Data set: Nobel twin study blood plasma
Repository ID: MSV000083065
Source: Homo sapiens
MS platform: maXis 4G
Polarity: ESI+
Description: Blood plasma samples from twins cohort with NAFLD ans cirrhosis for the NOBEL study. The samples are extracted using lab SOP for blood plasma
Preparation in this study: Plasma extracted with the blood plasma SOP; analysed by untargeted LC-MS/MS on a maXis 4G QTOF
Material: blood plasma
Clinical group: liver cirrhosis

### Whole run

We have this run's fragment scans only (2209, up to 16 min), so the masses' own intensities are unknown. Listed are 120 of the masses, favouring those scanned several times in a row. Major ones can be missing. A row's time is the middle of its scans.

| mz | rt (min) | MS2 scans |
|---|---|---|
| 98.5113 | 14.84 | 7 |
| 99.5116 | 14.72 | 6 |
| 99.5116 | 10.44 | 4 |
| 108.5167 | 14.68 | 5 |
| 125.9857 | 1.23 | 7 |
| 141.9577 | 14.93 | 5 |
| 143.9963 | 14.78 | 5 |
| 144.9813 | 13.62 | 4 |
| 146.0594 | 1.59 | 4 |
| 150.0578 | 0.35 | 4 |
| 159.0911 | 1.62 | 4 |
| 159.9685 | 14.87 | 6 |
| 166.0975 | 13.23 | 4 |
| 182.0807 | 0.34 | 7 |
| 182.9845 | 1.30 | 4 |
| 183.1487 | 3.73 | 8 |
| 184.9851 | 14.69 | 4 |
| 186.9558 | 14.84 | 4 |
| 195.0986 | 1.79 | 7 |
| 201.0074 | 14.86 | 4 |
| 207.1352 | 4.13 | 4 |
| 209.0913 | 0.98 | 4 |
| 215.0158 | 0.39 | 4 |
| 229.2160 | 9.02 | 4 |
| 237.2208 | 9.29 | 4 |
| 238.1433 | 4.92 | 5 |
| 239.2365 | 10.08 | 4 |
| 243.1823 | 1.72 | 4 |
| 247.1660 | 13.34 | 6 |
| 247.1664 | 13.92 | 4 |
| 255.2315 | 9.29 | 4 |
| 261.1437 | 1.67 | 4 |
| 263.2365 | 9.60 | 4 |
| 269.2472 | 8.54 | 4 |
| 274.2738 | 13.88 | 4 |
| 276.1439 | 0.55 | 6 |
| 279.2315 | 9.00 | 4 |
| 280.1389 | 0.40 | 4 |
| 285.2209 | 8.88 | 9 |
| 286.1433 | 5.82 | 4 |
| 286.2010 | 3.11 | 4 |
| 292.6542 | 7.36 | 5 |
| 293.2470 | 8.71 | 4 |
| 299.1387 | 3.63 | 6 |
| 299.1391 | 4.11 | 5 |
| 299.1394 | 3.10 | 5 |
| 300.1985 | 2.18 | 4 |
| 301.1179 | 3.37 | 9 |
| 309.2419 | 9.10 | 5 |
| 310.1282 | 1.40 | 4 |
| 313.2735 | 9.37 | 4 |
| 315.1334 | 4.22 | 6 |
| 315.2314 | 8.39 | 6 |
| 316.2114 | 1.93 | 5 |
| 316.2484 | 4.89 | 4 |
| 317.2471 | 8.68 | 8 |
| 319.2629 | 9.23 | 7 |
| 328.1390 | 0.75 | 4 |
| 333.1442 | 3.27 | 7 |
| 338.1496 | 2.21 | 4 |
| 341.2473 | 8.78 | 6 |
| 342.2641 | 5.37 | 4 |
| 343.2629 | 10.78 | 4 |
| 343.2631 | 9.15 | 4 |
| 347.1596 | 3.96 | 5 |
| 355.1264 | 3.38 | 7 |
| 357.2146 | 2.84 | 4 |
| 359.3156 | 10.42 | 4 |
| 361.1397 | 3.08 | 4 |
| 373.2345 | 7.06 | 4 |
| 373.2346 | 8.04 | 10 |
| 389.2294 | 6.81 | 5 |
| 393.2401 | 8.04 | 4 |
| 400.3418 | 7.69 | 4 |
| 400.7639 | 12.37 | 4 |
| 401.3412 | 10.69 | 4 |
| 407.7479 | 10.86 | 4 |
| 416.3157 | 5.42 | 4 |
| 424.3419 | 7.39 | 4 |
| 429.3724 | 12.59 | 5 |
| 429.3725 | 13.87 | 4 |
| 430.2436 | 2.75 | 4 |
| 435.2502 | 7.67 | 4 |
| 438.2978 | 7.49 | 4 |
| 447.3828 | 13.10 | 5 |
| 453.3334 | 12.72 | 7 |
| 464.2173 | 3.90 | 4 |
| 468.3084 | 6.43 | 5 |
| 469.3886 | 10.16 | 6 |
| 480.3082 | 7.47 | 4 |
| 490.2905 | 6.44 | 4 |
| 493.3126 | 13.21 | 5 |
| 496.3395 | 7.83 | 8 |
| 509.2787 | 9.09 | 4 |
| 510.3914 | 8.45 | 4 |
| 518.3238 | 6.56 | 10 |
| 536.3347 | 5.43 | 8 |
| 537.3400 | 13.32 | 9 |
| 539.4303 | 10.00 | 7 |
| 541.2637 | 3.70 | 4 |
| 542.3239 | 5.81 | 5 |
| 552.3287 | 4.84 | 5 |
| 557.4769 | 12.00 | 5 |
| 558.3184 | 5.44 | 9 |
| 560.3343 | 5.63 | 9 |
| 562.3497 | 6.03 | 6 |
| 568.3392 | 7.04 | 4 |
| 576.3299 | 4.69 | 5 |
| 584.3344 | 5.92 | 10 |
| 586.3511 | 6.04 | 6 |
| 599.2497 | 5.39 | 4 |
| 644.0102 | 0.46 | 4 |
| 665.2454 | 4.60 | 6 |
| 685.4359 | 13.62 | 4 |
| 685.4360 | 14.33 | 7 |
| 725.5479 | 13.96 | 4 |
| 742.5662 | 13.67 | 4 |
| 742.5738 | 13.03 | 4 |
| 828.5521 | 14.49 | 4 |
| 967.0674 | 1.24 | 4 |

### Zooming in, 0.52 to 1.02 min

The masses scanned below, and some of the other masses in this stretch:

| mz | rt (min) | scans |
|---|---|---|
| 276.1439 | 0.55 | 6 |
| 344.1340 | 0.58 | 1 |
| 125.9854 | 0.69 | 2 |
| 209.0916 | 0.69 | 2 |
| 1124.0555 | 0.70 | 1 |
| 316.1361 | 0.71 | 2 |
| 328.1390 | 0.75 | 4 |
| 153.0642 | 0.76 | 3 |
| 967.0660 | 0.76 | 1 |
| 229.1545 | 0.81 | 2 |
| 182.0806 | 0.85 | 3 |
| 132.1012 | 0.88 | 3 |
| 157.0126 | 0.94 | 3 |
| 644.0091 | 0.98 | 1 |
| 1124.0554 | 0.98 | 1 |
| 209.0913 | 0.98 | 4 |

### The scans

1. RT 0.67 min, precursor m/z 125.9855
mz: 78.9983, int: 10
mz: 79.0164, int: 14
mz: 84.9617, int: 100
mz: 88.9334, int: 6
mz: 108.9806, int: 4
Likely inorganic or metal-containing ion.

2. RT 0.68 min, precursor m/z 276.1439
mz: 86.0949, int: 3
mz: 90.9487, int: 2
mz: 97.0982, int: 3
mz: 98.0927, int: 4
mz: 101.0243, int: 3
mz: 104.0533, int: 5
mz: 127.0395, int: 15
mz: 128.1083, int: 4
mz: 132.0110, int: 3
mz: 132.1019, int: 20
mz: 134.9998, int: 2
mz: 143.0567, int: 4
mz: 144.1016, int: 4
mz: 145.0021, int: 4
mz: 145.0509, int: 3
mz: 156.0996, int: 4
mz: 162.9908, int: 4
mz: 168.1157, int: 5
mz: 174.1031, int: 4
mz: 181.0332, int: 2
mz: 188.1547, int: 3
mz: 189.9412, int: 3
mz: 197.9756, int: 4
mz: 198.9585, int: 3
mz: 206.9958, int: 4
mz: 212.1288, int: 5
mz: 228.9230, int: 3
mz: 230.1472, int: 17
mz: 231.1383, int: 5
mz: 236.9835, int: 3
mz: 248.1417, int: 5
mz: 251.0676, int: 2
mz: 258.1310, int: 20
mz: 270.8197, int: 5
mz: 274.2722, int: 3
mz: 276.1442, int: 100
Composition C12H22NO6+; not identified further. This scan alone may not settle the call.

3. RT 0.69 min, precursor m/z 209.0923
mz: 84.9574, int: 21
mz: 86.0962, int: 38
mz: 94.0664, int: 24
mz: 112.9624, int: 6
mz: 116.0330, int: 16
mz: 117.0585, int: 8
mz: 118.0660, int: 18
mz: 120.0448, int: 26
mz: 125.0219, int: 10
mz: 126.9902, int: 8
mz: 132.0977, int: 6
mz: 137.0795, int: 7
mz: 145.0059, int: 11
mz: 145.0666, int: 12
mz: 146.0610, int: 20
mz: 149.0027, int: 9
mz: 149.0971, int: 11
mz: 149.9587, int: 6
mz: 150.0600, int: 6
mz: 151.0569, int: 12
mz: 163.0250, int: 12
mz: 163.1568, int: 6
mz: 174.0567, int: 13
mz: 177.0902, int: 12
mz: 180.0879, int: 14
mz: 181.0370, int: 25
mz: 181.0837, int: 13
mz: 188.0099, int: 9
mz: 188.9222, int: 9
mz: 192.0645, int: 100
Likely formula C10H12N2O3 ([M+H]+, ion C10H13N2O3+).

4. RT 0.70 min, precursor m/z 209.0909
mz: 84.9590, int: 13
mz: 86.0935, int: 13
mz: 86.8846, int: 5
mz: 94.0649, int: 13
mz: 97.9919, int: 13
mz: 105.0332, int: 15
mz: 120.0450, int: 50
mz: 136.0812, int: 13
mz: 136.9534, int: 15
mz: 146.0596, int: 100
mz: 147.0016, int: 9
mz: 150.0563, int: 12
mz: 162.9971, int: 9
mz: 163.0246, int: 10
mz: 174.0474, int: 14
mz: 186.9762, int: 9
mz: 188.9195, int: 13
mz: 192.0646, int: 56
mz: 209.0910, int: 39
Likely formula C10H12N2O3 ([M+H]+, ion C10H13N2O3+).
Peaks:
94.0649 C6H8N+
105.0332 C7H5O+
146.0596 C9H8NO+ loss of CH5NO2
192.0646 C10H10NO3+ loss of NH3
209.0910 C10H13N2O3+ precursor

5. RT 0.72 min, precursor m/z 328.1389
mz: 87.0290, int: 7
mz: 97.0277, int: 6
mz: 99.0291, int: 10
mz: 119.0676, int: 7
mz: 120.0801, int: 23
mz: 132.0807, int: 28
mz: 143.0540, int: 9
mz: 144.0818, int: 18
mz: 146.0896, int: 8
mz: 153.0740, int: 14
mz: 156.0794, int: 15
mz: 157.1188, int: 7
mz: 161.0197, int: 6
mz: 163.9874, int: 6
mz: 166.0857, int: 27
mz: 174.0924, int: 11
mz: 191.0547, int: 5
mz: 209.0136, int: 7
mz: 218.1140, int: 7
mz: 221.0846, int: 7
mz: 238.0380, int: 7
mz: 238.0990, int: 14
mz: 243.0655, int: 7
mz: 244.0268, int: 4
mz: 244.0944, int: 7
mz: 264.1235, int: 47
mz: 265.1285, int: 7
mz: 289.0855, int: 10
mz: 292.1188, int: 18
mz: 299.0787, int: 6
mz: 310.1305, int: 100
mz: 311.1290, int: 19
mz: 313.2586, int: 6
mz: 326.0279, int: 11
Likely formula C15H21NO7 ([M+H]+, ion C15H22NO7+).

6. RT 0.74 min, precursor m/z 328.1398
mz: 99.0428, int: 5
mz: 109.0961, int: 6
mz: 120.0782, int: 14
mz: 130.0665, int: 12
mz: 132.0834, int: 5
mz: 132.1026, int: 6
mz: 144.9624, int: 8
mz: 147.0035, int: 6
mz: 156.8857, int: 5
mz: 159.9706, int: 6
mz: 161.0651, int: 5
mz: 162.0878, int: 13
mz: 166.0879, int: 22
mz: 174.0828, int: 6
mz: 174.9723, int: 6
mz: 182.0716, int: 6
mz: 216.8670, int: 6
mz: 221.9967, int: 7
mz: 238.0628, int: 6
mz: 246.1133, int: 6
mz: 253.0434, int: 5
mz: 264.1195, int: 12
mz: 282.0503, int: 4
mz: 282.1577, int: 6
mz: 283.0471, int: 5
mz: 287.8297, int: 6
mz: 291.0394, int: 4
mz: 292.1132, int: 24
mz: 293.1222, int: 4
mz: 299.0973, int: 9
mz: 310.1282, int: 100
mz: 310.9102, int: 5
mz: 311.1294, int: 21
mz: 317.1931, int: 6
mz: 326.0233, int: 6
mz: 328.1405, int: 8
Likely formula C15H21NO7 ([M+H]+, ion C15H22NO7+). This scan alone may not settle the call.
Peaks:
99.0428 C5H7O2+
310.1282 C15H20NO6+ loss of H2O
328.1405 C15H22NO7+ precursor

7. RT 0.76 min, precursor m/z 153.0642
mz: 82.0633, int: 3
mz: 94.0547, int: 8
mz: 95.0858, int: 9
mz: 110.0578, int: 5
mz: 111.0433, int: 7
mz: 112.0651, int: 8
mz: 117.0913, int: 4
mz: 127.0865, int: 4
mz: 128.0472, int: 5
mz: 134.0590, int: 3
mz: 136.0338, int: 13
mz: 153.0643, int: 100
Precursor loses HNCO to 110.0578.

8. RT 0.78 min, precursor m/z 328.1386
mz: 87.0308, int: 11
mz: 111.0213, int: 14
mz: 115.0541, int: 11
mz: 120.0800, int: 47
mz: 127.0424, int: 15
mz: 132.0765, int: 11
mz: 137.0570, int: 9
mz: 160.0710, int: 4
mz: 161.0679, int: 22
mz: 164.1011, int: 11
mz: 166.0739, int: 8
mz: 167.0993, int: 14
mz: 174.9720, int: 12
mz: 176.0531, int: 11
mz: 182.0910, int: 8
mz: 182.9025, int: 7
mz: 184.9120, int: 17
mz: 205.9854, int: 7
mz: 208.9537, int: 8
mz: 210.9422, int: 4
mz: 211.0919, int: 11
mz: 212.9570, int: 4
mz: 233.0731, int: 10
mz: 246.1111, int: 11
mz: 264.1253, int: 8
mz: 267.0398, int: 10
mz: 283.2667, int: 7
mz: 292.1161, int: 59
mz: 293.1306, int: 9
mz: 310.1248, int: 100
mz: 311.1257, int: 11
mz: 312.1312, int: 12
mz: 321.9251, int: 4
Composition C15H22NO7+; not identified further.

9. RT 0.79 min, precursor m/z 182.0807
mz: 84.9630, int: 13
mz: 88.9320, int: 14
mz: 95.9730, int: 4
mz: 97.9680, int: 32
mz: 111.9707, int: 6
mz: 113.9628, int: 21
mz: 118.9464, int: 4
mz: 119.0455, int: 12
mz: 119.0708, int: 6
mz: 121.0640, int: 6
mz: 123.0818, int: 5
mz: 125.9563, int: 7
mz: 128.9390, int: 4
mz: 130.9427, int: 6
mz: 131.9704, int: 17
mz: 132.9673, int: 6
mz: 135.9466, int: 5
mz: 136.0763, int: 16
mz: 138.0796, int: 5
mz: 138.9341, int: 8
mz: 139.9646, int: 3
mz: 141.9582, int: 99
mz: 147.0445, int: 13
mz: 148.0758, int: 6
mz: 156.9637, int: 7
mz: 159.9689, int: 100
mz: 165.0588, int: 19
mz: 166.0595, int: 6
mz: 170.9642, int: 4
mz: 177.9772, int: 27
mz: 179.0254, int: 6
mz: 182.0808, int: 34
Tentative composition C9H12NO3+. Some main peaks are unassigned, so the spectrum may be mixed.

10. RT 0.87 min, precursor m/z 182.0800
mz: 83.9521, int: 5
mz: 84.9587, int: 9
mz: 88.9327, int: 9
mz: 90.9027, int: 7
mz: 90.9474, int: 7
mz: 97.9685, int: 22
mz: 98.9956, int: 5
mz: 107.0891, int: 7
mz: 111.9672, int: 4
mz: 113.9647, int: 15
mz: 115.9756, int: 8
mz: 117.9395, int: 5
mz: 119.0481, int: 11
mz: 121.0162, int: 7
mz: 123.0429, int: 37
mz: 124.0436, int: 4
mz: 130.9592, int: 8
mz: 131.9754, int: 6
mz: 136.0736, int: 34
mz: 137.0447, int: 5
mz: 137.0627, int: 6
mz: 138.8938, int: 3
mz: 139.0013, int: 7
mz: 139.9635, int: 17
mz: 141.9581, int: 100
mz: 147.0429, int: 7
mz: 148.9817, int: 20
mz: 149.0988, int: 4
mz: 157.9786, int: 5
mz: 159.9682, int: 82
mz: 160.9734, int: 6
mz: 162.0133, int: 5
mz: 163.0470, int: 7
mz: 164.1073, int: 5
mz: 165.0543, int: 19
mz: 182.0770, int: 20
Tentative composition C9H12NO3+. Some main peaks are unassigned, so the spectrum may be mixed.

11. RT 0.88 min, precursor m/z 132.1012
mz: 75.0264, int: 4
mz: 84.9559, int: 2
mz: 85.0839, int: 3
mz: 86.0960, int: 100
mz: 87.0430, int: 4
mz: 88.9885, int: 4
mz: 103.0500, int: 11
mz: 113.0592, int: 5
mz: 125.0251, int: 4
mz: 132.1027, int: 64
[M+H]+ of C6H13NO2; a weak lead is Leucine, CC(C)CC(N)C(=O)O or something close to it. Class: Carboxylic acids and derivatives.
Peaks:
86.0960 C5H12N+ loss of CH2O2
132.1027 C6H14NO2+ precursor

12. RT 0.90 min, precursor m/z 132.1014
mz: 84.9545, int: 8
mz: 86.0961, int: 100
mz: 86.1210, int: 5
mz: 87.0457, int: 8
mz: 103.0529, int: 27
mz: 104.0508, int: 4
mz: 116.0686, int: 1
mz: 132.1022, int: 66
[M+H]+ of C6H13NO2; a weak lead is Leucine, CC(C)CC(N)C(=O)O or something close to it. Class: Carboxylic acids and derivatives.
Peaks:
86.0961 C5H12N+ loss of CH2O2
132.1022 C6H14NO2+ precursor

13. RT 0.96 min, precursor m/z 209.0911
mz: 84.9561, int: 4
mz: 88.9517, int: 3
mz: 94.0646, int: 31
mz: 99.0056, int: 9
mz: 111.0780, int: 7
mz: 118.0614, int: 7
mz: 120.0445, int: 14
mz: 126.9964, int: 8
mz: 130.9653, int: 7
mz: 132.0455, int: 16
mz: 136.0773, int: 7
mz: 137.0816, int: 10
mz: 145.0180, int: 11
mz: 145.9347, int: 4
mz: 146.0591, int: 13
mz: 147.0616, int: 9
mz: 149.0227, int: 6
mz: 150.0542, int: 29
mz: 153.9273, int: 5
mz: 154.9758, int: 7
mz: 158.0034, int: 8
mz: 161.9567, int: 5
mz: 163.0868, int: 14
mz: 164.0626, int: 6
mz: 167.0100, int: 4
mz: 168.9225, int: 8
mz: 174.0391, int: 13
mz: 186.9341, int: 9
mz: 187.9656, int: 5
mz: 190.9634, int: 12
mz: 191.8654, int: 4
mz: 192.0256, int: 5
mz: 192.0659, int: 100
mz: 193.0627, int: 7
Composition C10H13N2O3+; not identified further.

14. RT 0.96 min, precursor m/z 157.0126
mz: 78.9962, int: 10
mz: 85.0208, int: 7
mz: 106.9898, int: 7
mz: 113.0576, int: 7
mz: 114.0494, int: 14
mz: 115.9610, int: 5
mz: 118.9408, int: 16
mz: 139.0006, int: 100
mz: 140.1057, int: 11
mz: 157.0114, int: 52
Tentative composition C6H5O5+.

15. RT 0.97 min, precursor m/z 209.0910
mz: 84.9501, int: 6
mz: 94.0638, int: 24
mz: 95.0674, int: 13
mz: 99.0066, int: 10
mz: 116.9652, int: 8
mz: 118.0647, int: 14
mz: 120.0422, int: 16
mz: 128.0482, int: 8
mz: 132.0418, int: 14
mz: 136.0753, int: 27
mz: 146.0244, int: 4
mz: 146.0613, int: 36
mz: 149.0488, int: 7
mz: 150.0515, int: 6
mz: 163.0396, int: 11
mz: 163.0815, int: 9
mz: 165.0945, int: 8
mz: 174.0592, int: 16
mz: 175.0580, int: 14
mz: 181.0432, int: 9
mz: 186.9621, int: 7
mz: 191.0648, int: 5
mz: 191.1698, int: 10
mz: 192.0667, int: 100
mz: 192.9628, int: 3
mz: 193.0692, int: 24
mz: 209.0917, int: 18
Composition C10H13N2O3+; not identified further. This scan alone may not settle the call.

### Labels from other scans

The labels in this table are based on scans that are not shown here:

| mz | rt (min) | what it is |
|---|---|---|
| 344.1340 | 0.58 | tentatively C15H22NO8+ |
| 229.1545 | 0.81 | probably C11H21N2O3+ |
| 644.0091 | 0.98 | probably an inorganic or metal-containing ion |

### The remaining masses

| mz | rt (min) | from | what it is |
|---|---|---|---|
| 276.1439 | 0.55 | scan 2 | probably C12H22NO6+ |
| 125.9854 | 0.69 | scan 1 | probably an inorganic or metal-containing ion |
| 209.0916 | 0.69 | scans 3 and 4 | probably C10H12N2O3 [M+H]+ |
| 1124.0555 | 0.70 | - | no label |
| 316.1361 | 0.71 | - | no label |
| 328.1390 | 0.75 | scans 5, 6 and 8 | probably C15H21NO7 [M+H]+ |
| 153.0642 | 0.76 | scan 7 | no label |
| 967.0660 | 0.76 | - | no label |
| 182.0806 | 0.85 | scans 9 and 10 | tentatively C9H12NO3+ (the spectrum may be mixed) |
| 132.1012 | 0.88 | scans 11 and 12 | tentatively Leucine or an isomer, C6H13NO2 [M+H]+ |
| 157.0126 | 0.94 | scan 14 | tentatively C6H5O5+ |
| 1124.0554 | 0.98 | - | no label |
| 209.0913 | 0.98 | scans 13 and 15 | probably C10H13N2O3+ |